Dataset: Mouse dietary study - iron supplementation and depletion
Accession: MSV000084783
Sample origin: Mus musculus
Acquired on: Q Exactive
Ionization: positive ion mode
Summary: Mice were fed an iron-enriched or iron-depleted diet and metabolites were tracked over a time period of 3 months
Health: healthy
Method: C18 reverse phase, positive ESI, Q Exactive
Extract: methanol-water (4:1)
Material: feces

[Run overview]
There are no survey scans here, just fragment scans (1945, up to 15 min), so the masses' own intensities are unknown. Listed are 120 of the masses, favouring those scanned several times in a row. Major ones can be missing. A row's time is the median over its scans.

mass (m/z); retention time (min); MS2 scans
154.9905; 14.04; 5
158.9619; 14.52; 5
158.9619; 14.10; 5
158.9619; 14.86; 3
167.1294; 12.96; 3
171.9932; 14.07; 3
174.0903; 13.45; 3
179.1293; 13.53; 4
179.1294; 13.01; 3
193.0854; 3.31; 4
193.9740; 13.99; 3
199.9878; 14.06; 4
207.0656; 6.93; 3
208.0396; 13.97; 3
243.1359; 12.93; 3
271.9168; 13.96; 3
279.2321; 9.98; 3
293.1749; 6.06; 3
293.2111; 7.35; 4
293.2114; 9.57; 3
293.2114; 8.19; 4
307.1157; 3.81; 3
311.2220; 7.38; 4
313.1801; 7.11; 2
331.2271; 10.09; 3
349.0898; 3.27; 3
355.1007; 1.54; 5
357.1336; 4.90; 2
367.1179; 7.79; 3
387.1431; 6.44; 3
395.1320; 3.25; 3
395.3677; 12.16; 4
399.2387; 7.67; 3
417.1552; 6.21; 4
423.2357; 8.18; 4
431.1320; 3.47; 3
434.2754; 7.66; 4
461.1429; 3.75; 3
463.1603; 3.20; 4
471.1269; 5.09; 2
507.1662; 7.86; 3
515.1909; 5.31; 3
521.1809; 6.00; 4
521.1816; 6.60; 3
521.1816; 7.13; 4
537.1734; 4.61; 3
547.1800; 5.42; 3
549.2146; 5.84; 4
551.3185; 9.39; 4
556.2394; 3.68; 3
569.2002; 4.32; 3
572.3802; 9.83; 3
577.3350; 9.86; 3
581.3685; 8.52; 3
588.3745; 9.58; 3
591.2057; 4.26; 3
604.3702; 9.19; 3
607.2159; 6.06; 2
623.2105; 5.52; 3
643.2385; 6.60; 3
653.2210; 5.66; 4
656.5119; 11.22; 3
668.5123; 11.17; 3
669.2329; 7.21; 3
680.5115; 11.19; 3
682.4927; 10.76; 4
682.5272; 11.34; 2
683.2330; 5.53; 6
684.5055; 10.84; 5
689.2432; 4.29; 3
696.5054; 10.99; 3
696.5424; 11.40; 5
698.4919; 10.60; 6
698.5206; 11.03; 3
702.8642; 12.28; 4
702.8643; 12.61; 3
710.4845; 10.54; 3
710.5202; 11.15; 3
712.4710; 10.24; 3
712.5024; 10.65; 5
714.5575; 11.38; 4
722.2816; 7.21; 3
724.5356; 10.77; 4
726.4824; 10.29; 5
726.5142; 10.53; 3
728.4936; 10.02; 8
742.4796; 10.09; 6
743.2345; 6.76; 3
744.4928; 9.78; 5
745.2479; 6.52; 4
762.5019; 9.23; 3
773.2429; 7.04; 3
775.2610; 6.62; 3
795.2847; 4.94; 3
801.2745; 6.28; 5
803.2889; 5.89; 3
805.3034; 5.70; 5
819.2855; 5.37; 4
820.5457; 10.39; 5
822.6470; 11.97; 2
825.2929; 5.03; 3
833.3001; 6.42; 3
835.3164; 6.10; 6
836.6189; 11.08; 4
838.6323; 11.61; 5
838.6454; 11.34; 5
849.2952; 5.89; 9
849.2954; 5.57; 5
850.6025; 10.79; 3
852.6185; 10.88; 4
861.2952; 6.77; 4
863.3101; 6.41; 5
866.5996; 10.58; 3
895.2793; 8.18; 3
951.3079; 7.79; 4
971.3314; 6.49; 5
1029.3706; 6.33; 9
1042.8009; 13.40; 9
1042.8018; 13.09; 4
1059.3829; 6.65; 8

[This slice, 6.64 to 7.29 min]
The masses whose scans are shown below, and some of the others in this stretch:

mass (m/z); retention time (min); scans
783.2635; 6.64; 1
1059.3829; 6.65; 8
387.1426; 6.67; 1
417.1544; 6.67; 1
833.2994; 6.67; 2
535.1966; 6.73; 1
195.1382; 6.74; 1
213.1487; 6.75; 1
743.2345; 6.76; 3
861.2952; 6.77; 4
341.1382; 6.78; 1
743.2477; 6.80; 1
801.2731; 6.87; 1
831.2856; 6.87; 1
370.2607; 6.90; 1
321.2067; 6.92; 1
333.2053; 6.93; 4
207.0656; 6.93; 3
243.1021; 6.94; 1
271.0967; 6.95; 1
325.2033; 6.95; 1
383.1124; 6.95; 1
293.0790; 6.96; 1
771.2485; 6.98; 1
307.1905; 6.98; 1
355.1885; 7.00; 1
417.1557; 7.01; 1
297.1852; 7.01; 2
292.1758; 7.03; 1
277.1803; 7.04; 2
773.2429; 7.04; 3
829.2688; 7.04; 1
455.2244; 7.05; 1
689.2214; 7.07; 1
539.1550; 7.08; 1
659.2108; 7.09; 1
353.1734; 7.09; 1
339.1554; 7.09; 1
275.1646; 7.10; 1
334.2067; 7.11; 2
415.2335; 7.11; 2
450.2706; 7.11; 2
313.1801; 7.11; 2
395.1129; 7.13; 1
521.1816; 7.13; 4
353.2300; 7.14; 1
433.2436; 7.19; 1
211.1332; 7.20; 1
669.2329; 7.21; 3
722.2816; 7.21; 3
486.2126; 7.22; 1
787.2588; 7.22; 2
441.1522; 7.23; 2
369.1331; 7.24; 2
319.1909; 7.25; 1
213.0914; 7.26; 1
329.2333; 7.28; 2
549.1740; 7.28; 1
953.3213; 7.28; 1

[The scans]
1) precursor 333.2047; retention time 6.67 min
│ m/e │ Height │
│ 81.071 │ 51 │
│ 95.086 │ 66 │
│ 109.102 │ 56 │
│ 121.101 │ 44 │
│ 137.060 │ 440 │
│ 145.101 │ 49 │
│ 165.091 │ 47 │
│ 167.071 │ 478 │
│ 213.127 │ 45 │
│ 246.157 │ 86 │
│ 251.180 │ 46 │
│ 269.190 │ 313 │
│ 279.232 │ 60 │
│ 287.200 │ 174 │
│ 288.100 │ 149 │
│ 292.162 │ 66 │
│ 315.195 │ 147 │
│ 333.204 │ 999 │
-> Precursor loses H2O to 315.195, CH2O2 to 287.200, CH2O2 + H2O to 269.190. By mass alone: 121.101 C9H13+, 109.102 C8H13+, 95.086 C7H11+, 81.071 C6H9+.

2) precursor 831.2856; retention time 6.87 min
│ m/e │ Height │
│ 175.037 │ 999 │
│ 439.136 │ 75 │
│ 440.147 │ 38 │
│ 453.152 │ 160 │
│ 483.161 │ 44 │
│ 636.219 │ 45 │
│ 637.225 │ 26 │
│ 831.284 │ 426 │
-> C42H48NaO16+; most likely C42H48O16 as [M+Na]+. No structure assigned. (p = 0.83).
Possible structures for C42H48O16 [M+Na]+ (probability): COc1cc(C(=O)C(CO)Oc2c(OC)cc(C3OCC4C(c5cc(OC)c(OC(CO)C(O)c6ccc(O)c(OC)c6)c(OC)c5)OCC34)cc2OC)ccc1O (in silico): 0.07; COc1cc(C(=O)C(CO)Oc2ccc(C(O)C(CO)Oc3c(OC)cc(C4OCC5C(c6cc(OC)c(O)c(OC)c6)OCC45)cc3OC)cc2OC)ccc1O (in silico): 0.03; COc1cc(C(=O)C(CO)Oc2c(OC)cc(C3OCC4C(c5cc(OC)c(OC(CO)C(O)c6cccc(O)c6OC)c(OC)c5)OCC34)cc2OC)ccc1O (in silico): 0.03; none of these: 0.87
Peak formulas, by exact mass: 175.037 C8H8NaO3+; 453.152 C23H26NaO8+; 831.284 C42H48NaO16+ precursor

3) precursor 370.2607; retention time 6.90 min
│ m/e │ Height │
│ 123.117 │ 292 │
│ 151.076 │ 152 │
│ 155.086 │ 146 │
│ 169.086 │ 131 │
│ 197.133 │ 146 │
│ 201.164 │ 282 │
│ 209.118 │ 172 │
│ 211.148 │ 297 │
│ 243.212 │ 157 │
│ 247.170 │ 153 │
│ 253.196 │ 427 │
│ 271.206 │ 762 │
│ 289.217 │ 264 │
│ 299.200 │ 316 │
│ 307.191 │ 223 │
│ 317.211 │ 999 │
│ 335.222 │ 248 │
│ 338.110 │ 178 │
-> C20H36NO5+; most likely C20H32O5 as [M+NH4]+. No structure assigned. (p = 0.94).
Peak formulas, by exact mass: 123.117 C9H15+; 151.076 C9H11O2+; 155.086 C12H11+; 169.086 C9H13O3+; 197.133 C15H17+; 201.164 C15H21+; 209.118 C12H17O3+; 243.212 C18H27+; 253.196 C19H25+; 271.206 C19H27O+; 289.217 C19H29O2+; 307.191 C18H27O4+; 317.211 C20H29O3+ loss of 2 H2O + NH3; 335.222 C20H31O4+ loss of H2O + NH3

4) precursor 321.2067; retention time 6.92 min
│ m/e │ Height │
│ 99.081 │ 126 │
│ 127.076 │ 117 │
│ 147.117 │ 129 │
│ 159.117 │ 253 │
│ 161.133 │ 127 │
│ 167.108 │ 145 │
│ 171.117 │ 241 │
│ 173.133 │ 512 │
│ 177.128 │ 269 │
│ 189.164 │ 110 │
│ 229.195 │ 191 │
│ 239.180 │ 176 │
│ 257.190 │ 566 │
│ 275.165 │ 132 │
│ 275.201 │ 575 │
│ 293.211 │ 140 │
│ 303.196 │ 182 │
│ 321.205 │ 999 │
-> C19H29O4+; most likely C19H28O4 as [M+H]+. No structure assigned. (p = 0.74).
Peak formulas, by exact mass: 99.081 C6H11O+; 127.076 C7H11O2+; 147.117 C11H15+; 159.117 C12H15+; 161.133 C12H17+; 167.108 C10H15O2+; 171.117 C13H15+; 173.133 C13H17+; 177.128 C12H17O+; 189.164 C14H21+; 229.195 C17H25+ loss of C2H4O4; 239.180 C18H23+; 257.190 C18H25O+ loss of CH2O2 + H2O; 275.165 C17H23O3+ loss of C2H6O; 275.201 C18H27O2+ loss of CH2O2; 293.211 C18H29O3+ loss of CO; 303.196 C19H27O3+ loss of H2O; 321.205 C19H29O4+ precursor

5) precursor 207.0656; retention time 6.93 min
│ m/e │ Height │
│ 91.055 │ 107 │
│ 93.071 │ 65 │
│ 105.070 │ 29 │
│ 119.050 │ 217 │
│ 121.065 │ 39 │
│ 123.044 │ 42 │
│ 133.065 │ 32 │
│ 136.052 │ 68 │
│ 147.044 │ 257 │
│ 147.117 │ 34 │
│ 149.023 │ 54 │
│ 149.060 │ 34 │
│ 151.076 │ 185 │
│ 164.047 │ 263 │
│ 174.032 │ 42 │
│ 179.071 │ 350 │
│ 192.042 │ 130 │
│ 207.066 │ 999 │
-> The ion is C11H11O4+. (p = 1.00).
Peak formulas, by exact mass: 91.055 C7H7+; 93.071 C7H9+; 105.070 C8H9+; 119.050 C8H7O+ loss of C3H4O3; 121.065 C8H9O+ loss of C3H2O3; 123.044 C7H7O2+ loss of C4H4O2; 133.065 C9H9O+ loss of C2H2O3; 136.052 C8H8O2+•; 147.044 C9H7O2+ loss of C2H4O2; 149.023 C8H5O3+ loss of C3H6O; 149.060 C9H9O2+ loss of C2H2O2; 151.076 C9H11O2+ loss of C2O2; 164.047 C9H8O3+•; 174.032 C10H6O3+•; 179.071 C10H11O3+ loss of CO; 192.042 C10H8O4+•; 207.066 C11H11O4+ precursor

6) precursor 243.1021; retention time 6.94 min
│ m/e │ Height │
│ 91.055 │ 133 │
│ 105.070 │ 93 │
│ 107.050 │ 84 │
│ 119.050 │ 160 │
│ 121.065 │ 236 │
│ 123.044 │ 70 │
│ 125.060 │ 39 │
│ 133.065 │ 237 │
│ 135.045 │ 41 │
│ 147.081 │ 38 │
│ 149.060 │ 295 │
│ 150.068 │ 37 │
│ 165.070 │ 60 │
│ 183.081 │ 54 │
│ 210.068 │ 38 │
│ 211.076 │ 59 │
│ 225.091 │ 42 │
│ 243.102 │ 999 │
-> The ion is C15H15O3+. (p = 1.00). Class: Stilbenes.
Peak formulas, by exact mass: 91.055 C7H7+; 105.070 C8H9+; 107.050 C7H7O+; 119.050 C8H7O+; 121.065 C8H9O+; 123.044 C7H7O2+; 125.060 C7H9O2+; 133.065 C9H9O+; 135.045 C8H7O2+; 147.081 C10H11O+ loss of C5H4O2; 149.060 C9H9O2+ loss of C6H6O; 150.068 C9H10O2+•; 165.070 C13H9+ loss of C2H6O3; 183.081 C13H11O+ loss of C2H4O2; 210.068 C14H10O2+•; 211.076 C14H11O2+ loss of CH4O; 225.091 C15H13O2+ loss of H2O; 243.102 C15H15O3+ precursor

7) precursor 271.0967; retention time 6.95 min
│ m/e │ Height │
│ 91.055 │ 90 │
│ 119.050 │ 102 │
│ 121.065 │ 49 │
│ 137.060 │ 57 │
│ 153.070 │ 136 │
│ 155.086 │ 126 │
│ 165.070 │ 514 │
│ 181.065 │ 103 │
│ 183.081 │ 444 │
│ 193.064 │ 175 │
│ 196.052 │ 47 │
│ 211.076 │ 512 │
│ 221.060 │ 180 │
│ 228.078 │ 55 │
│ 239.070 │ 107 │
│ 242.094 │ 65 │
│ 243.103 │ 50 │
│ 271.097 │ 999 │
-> Tentatively COc1cc(C=Cc2ccc(O)c(C=O)c2)ccc1O or a related isomer (C16H14O4, [M+H]+). (p = 0.50). Class: Stilbenes.
Possible structures for C16H14O4 [M+H]+ (probability): COc1cc(C=Cc2ccc(O)c(C=O)c2)ccc1O: 0.12; COc1cc(C=Cc2ccc(O)cc2)cc(C=O)c1O (in silico): 0.05; none of these: 0.83
Peak formulas, by exact mass: 91.055 C7H7+; 119.050 C8H7O+; 121.065 C8H9O+; 137.060 C8H9O2+; 153.070 C12H9+; 155.086 C12H11+; 165.070 C13H9+; 181.065 C13H9O+ loss of C3H6O3; 183.081 C13H11O+ loss of C3H4O3; 211.076 C14H11O2+ loss of C2H4O2; 221.060 C15H9O2+; 228.078 C14H12O3+•; 239.070 C15H11O3+ loss of CH4O; 242.094 C15H14O3+•; 243.103 C15H15O3+ loss of CO; 271.097 C16H15O4+ precursor

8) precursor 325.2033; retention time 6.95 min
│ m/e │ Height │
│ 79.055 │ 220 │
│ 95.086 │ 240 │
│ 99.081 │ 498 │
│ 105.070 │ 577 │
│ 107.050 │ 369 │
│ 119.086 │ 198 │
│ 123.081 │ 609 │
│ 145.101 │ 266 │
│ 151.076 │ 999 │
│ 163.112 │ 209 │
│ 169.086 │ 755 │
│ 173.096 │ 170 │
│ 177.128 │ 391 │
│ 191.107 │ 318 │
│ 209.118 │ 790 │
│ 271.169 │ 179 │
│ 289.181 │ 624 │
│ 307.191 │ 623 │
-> By mass alone: 163.112 C11H15O+, 123.081 C8H11O+, 119.086 C9H11+, 107.050 C7H7O+, 105.070 C8H9+, 99.081 C6H11O+, 95.086 C7H11+, 79.055 C6H7+.

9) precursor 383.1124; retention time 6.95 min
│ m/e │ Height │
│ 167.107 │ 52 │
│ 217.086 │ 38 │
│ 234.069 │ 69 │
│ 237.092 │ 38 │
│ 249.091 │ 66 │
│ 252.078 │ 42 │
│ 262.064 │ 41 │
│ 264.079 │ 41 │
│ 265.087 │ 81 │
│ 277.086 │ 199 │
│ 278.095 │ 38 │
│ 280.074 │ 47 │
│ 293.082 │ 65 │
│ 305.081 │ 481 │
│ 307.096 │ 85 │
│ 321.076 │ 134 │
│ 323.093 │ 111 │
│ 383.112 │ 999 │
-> The ion is C21H19O7+. (p = 1.00).
Peak formulas, by exact mass: 234.069 C16H10O2+•; 237.092 C16H13O2+; 249.091 C17H13O2+; 265.087 C17H13O3+; 277.086 C18H13O3+; 293.082 C18H13O4+ loss of C3H6O3; 305.081 C19H13O4+ loss of C2H6O3; 323.093 C19H15O5+ loss of C2H4O2; 383.112 C21H19O7+ precursor

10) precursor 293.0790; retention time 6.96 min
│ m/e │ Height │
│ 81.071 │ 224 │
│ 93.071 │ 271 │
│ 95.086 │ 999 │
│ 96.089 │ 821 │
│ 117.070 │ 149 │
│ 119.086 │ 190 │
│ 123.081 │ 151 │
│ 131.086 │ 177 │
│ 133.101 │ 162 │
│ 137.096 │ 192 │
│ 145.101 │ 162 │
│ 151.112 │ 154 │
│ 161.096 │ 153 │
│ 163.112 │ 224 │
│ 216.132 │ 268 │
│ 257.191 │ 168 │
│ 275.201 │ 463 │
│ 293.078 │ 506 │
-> Comes out with scan 7, and together they fit one molecule, C16H14O4, as [M+H]+ there and [M+Na]+ here. That would make the ion C16H14NaO4+.

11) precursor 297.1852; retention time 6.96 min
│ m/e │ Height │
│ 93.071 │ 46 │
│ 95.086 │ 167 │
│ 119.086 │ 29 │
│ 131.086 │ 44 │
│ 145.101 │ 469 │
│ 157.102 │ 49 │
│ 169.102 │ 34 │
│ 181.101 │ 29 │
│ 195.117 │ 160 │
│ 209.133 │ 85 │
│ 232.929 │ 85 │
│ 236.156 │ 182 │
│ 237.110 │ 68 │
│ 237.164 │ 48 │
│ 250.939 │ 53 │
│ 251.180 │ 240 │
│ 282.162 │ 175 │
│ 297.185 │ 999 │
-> The ion is C20H25O2+. (p = 1.00). Class: Prenol lipids.
Peak formulas, by exact mass: 93.071 C7H9+; 95.086 C7H11+; 119.086 C9H11+; 131.086 C10H11+; 145.101 C11H13+; 157.102 C12H13+; 169.102 C13H13+; 181.101 C14H13+; 195.117 C15H15+; 209.133 C16H17+ loss of C4H8O2; 236.156 C18H20+•; 237.164 C18H21+ loss of C2H4O2; 251.180 C19H23+ loss of CH2O2; 282.162 C19H22O2+•; 297.185 C20H25O2+ precursor

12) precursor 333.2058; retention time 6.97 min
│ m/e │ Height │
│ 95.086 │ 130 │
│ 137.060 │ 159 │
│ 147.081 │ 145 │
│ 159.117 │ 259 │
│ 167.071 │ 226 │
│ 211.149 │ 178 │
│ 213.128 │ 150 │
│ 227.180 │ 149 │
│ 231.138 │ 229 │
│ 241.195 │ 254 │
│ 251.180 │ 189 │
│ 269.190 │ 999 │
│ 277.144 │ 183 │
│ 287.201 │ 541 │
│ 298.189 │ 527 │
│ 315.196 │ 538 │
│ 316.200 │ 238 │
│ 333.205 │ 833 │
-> Best ion formula, uncertain: C20H29O4+. A better scan would help confirm this. (p = 0.85).
Peak formulas, by exact mass: 95.086 C7H11+; 137.060 C8H9O2+; 147.081 C10H11O+; 159.117 C12H15+; 167.071 C9H11O3+; 211.149 C16H19+; 213.128 C15H17O+; 227.180 C17H23+; 231.138 C15H19O2+; 241.195 C18H25+ loss of C2H4O4; 251.180 C19H23+; 269.190 C19H25O+ loss of CH2O2 + H2O; 277.144 C16H21O4+ loss of C4H8; 287.201 C19H27O2+ loss of CH2O2; 315.196 C20H27O3+ loss of H2O; 333.205 C20H29O4+ precursor

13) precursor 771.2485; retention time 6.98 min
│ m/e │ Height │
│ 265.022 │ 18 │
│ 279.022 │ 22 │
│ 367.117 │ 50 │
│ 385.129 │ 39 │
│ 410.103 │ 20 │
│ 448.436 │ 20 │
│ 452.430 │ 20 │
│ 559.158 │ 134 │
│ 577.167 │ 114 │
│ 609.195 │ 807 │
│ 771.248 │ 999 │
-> C36H44NaO17+; most likely C36H44O17 as [M+Na]+. No structure assigned. (p = 0.75).
Possible structures for C36H44O17 [M+Na]+ (probability): CC=C1C(OC2OC(CO)C(O)C(O)C2O)OC=C(C(=O)OCCc2ccc(O)cc2)C1CC(=O)OCC1OC(Oc2ccccc2)C(O)C(O)C1O (in silico): 0.04; COC(=O)C1=COC(OC2OC(CO)C(O)C(O)C2O)C(=CCOC(=O)CCc2cc(OC)c(O)c(OC)c2)C1CC(=O)OCCc1ccc(O)cc1 (in silico): 0.04; CC=C1C(OC2OC(CO)C(O)C(O)C2O)OC=C(C(=O)OC)C1CC(=O)OCC1OC(Oc2ccc(OCc3ccccc3)cc2)C(O)C(O)C1O (in silico): 0.03; none of these: 0.89
Peak formulas, by exact mass: 367.117 C19H20NaO6+; 385.129 C21H21O7+; 559.158 C29H28NaO10+; 609.195 C30H34NaO12+; 771.248 C36H44NaO17+ precursor

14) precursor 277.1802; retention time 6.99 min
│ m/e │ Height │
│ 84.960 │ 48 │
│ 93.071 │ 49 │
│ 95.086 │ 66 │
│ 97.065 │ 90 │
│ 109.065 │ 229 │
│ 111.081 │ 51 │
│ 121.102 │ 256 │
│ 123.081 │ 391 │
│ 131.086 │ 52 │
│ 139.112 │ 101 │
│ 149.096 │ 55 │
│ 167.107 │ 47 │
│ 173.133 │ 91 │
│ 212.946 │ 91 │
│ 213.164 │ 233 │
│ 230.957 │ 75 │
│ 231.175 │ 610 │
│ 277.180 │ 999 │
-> [M+H]+ of C17H24O3; best candidate, uncertain: 13-Keto-8(14)-Podocarpen-18-oic acid, CC1(C(=O)O)CCCC2(C)C3CCC(=O)C=C3CCC12. (p = 0.60).
Possible structures for C17H24O3 [M+H]+ (probability): 13-Keto-8(14)-Podocarpen-18-oic acid, CC1(C(=O)O)CCCC2(C)C3CCC(=O)C=C3CCC12: 0.60; CC1(C(=O)O)CCC2C(CCC3=CC(=O)CCC32C)C1: 0.04; CC(C)=C1CC(C)(C(=O)O)C23CCCC12CC(=O)CC3: 0.03; none of these: 0.33
Peak formulas, by exact mass: 93.071 C7H9+; 95.086 C7H11+; 97.065 C6H9O+; 109.065 C7H9O+; 111.081 C7H11O+; 121.102 C9H13+; 123.081 C8H11O+; 131.086 C10H11+; 139.112 C9H15O+; 149.096 C10H13O+; 167.107 C10H15O2+; 173.133 C13H17+; 213.164 C16H21+ loss of CH2O2 + H2O; 231.175 C16H23O+ loss of CH2O2; 277.180 C17H25O3+ precursor

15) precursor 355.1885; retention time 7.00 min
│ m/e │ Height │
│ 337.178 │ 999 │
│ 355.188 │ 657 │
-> The ion is C20H28NaO4+. Another ion of the same compound would help confirm this. (p = 0.96).
Peak formulas, by exact mass: 337.178 C20H26NaO3+ loss of H2O; 355.188 C20H28NaO4+ precursor

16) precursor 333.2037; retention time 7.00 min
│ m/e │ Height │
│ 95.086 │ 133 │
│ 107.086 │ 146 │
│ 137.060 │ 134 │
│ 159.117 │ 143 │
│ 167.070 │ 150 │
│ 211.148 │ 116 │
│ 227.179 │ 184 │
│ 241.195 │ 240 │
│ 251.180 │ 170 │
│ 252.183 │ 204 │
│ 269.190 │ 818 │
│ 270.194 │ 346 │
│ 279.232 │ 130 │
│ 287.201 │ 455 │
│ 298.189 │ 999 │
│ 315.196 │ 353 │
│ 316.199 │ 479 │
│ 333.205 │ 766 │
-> Best ion formula, uncertain: C18H30NaO4+. The call may need more than this one scan.

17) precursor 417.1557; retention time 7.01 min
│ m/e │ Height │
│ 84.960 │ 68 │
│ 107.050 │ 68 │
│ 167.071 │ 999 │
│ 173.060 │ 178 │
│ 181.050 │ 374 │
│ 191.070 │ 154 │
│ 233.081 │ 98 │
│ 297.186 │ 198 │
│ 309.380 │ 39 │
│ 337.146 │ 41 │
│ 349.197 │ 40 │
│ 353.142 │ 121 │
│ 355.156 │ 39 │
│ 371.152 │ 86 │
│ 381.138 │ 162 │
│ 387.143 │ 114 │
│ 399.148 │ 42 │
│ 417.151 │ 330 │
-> [M+H-H2O]+ of C22H26O9; best candidate, uncertain: Ciwujiatone, COc1cc(C(=O)C2COC(c3cc(OC)c(O)c(OC)c3)C2CO)cc(OC)c1O. (p = 0.56). Class: Furanoid lignans.
Possible structures for C22H26O9 [M+H-H2O]+ (probability): Ciwujiatone, COc1cc(C(=O)C2COC(c3cc(OC)c(O)c(OC)c3)C2CO)cc(OC)c1O: 0.56; COc1cc(C2OCC3C2COC3(O)c2cc(OC)c(O)c(OC)c2)cc(OC)c1O (in silico): 0.03; none of these: 0.41
Peak formulas, by exact mass: 107.050 C7H7O+; 167.071 C9H11O3+; 173.060 C11H9O2+; 181.050 C9H9O4+; 191.070 C11H11O3+; 233.081 C13H13O4+; 417.151 C22H25O8+ precursor

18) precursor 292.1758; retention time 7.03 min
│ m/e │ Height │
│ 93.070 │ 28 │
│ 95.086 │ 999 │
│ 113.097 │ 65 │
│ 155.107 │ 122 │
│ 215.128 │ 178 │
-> The ion is C13H26NO6+. (p = 1.00). Class: Carboxylic acids and derivatives.
Peak formulas, by exact mass: 95.086 C7H11+; 113.097 C7H13O+; 155.107 C9H15O2+; 215.128 C11H19O4+ loss of C2H7NO2

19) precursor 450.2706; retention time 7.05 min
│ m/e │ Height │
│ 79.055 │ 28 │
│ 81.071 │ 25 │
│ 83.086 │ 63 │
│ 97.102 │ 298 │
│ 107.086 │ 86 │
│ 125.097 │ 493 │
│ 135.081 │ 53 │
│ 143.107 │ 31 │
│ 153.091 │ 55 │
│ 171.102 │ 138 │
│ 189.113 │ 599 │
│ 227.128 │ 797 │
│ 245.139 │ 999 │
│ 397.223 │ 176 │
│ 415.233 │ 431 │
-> Best ion formula, uncertain: C21H40NO9+.
Peak formulas, by exact mass: 83.086 C6H11+; 97.102 C7H13+; 107.086 C8H11+; 125.097 C8H13O+; 135.081 C9H11O+; 153.091 C9H13O2+; 171.102 C9H15O3+; 189.113 C9H17O4+; 227.128 C12H19O4+; 245.139 C12H21O5+; 397.223 C21H33O7+ loss of 2 H2O + NH3; 415.233 C21H35O8+ loss of H2O + NH3

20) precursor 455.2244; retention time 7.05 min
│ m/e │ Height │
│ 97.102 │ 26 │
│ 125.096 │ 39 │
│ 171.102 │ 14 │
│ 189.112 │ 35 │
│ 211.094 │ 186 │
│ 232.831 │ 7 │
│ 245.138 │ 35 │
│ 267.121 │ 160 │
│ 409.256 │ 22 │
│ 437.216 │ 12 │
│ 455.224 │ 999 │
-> By mass alone: 171.102 C9H15O3+, 125.096 C8H13O+, 97.102 C7H13+.

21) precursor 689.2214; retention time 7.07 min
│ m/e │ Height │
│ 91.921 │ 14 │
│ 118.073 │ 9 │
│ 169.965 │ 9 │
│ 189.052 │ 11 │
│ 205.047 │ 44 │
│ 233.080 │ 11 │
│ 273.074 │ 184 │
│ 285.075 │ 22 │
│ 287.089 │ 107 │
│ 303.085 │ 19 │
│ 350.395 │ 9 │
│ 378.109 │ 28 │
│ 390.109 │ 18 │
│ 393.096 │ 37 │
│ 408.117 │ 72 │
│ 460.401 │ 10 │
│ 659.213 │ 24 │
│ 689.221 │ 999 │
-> Precursor loses CH2O to 659.213.

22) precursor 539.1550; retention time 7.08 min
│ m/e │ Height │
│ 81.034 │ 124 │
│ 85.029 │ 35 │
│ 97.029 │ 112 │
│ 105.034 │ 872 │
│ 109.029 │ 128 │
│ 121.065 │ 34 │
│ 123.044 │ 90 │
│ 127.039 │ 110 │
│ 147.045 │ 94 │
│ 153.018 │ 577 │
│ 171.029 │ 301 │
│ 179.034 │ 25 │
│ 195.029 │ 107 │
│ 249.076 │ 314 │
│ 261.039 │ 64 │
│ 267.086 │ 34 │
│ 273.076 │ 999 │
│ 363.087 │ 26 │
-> Likely O=C(OCC1OC(Oc2cc(O)c3c(c2)OC(c2ccc(O)cc2)CC3=O)C(O)C(O)C1O)c1ccccc1 or a close isomer (C28H26O11, [M+H]+). (p = 0.73). Class: Flavonoids.
Peak formulas, by exact mass: 81.034 C5H5O+; 97.029 C5H5O2+; 105.034 C7H5O+; 109.029 C6H5O2+; 123.044 C7H7O2+; 127.039 C6H7O3+; 147.045 C9H7O2+; 153.018 C7H5O4+; 171.029 C7H7O5+; 195.029 C9H7O5+; 249.076 C13H13O5+; 261.039 C13H9O6+; 273.076 C15H13O5+

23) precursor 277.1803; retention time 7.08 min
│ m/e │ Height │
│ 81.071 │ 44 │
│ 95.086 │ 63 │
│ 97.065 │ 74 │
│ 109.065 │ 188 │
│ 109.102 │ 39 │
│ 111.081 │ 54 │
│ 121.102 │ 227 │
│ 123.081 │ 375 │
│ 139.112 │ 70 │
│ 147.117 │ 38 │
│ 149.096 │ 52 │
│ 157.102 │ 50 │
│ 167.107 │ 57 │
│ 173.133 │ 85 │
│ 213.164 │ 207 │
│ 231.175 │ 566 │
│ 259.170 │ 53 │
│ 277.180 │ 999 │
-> The ion is C17H25O3+. (p = 1.00).
Possible structures for C17H24O3 [M+H]+ (probability): 13-Keto-8(14)-Podocarpen-18-oic acid, CC1(C(=O)O)CCCC2(C)C3CCC(=O)C=C3CCC12: 0.44; none of these: 0.56
Peak formulas, by exact mass: 81.071 C6H9+; 95.086 C7H11+; 97.065 C6H9O+; 109.065 C7H9O+; 109.102 C8H13+; 111.081 C7H11O+; 121.102 C9H13+; 123.081 C8H11O+; 139.112 C9H15O+; 147.117 C11H15+; 149.096 C10H13O+; 157.102 C12H13+; 167.107 C10H15O2+; 173.133 C13H17+; 213.164 C16H21+ loss of CH2O2 + H2O; 231.175 C16H23O+ loss of CH2O2; 259.170 C17H23O2+ loss of H2O; 277.180 C17H25O3+ precursor

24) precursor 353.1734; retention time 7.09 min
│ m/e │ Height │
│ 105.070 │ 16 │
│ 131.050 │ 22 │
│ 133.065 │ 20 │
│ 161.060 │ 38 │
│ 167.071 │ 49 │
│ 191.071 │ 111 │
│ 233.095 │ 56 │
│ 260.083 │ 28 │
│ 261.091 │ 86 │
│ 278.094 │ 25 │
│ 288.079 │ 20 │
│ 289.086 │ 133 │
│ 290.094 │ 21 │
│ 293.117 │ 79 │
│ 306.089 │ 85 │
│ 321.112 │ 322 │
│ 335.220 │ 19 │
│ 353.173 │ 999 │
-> Probably not a sample metabolite as such: calcium adduct ion, CaC14H30N2O4Na+. (p = 0.51)

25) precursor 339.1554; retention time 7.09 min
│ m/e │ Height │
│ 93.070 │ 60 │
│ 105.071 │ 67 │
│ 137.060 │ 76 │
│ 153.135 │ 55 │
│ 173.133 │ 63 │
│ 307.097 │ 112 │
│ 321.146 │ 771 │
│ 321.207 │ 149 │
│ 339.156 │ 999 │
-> Level 4: C16H22N2O6 | [M+H]+.
Peak formulas, by exact mass: 93.070 C7H9+; 105.071 C8H9+; 137.060 C8H9O2+; 173.133 C13H17+; 321.146 C16H21N2O5+ loss of H2O; 339.156 C16H23N2O6+ precursor

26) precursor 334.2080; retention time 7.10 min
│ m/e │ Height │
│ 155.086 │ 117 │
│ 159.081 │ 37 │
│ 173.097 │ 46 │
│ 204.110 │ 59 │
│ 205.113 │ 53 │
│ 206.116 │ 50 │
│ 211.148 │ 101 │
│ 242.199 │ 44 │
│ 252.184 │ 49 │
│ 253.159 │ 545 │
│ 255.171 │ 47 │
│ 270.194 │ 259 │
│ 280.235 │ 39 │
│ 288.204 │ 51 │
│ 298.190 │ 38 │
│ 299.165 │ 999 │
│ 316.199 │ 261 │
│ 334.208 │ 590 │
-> Precursor loses H2O to 316.199, CH2O2 + H2O to 270.194.

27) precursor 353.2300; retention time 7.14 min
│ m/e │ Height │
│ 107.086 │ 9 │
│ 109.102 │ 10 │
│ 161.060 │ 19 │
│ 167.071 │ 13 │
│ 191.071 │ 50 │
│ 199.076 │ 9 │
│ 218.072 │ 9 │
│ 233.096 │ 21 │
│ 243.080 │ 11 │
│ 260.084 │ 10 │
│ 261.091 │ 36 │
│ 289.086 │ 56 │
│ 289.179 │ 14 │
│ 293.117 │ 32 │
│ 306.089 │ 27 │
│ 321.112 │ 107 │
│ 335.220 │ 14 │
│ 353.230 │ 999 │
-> Best ion formula, uncertain: C18H34NaO5+. A better scan would help confirm this.

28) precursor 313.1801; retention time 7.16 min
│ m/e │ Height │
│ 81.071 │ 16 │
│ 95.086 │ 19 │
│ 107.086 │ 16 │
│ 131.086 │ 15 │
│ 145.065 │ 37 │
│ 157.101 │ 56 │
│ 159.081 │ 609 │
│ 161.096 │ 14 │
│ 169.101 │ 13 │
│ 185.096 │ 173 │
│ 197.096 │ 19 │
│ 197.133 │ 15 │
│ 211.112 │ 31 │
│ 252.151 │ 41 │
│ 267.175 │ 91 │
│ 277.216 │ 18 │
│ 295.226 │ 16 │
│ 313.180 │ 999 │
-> The ion is C20H25O3+. (p = 1.00). Class: Prenol lipids.
Peak formulas, by exact mass: 145.065 C10H9O+; 157.101 C12H13+; 159.081 C11H11O+; 185.096 C13H13O+; 211.112 C15H15O+; 267.175 C19H23O+ loss of CH2O2; 313.180 C20H25O3+ precursor

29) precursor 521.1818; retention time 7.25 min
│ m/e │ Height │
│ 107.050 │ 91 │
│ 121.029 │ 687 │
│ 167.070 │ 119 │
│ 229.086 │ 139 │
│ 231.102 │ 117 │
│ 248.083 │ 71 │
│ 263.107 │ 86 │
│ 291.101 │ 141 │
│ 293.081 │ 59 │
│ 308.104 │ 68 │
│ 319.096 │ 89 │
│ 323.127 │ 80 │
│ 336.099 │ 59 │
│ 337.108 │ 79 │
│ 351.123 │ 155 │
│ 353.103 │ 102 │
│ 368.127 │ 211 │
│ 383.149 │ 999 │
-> C29H29O9+; most likely C29H28O9 as [M+H]+. No structure assigned. (p = 0.70).
Peak formulas, by exact mass: 107.050 C7H7O+; 121.029 C7H5O2+; 167.070 C9H11O3+; 229.086 C14H13O3+; 231.102 C14H15O3+; 263.107 C18H15O2+; 293.081 C18H13O4+; 337.108 C20H17O5+; 351.123 C21H19O5+; 353.103 C20H17O6+; 368.127 C21H20O6+•; 383.149 C22H23O6+

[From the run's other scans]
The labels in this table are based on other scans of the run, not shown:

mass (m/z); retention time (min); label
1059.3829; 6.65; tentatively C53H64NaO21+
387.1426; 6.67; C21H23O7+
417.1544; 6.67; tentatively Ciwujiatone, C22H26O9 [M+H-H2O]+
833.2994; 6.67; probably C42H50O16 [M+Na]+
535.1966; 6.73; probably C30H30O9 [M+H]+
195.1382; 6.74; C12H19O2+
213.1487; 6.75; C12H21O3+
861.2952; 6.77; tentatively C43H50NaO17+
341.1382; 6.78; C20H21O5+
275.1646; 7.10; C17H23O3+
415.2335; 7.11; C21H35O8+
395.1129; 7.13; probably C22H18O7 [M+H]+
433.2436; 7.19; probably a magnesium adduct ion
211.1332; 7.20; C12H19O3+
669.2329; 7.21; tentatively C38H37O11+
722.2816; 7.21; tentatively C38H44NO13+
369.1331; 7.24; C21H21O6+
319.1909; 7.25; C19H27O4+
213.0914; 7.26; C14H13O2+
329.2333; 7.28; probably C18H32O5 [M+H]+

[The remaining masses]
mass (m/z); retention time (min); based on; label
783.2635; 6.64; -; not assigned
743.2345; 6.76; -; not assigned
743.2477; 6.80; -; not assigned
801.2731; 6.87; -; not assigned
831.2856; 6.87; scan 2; probably C42H48O16 [M+Na]+
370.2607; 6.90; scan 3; probably C20H32O5 [M+NH4]+
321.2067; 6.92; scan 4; probably C19H28O4 [M+H]+
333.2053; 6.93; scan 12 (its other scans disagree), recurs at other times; tentatively C20H29O4+ (perhaps background, or a peak's tail)
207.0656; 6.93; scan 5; C11H11O4+
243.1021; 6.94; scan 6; C15H15O3+
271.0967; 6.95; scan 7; tentatively COc1cc(C=Cc2ccc(O)c(C=O)c2)ccc1O or an isomer, C16H14O4 [M+H]+
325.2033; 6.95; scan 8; not assigned
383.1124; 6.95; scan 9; C21H19O7+
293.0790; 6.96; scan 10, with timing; probably [M+Na]+ of the molecule that gives 271.0967 (tentatively COc1cc(C=Cc2ccc(O)c(C=O)c2)ccc1O or an isomer)
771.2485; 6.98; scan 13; probably C36H44O17 [M+Na]+
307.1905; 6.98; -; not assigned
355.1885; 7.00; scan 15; probably C20H28NaO4+
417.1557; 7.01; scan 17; tentatively Ciwujiatone, C22H26O9 [M+H-H2O]+
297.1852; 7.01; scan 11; C20H25O2+
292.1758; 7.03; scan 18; C13H26NO6+
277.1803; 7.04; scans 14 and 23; tentatively 13-Keto-8(14)-Podocarpen-18-oic acid, C17H24O3 [M+H]+
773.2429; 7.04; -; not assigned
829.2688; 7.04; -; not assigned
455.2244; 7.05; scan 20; not assigned
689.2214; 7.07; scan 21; not assigned
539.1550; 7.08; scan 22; likely O=C(OCC1OC(Oc2cc(O)c3c(c2)OC(c2ccc(O)cc2)CC3=O)C(O)C(O)C1O)c1ccccc1 or an isomer, C28H26O11 [M+H]+
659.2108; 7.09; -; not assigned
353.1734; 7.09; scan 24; probably a calcium adduct ion
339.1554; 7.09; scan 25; probably C16H22N2O6 [M+H]+
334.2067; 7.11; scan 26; not assigned
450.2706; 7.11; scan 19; tentatively C21H40NO9+
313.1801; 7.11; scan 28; C20H25O3+
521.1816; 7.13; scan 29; probably C29H28O9 [M+H]+
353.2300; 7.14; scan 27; tentatively C18H34NaO5+
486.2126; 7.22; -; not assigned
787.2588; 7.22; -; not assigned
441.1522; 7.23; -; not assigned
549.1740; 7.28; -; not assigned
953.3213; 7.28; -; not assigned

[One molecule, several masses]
- At 6.95 min, 2 masses probably come from one molecule, tentatively COc1cc(C=Cc2ccc(O)c(C=O)c2)ccc1O or an isomer (C16H14O4): 271.0967 [M+H]+ and 293.0790 [M+Na]+.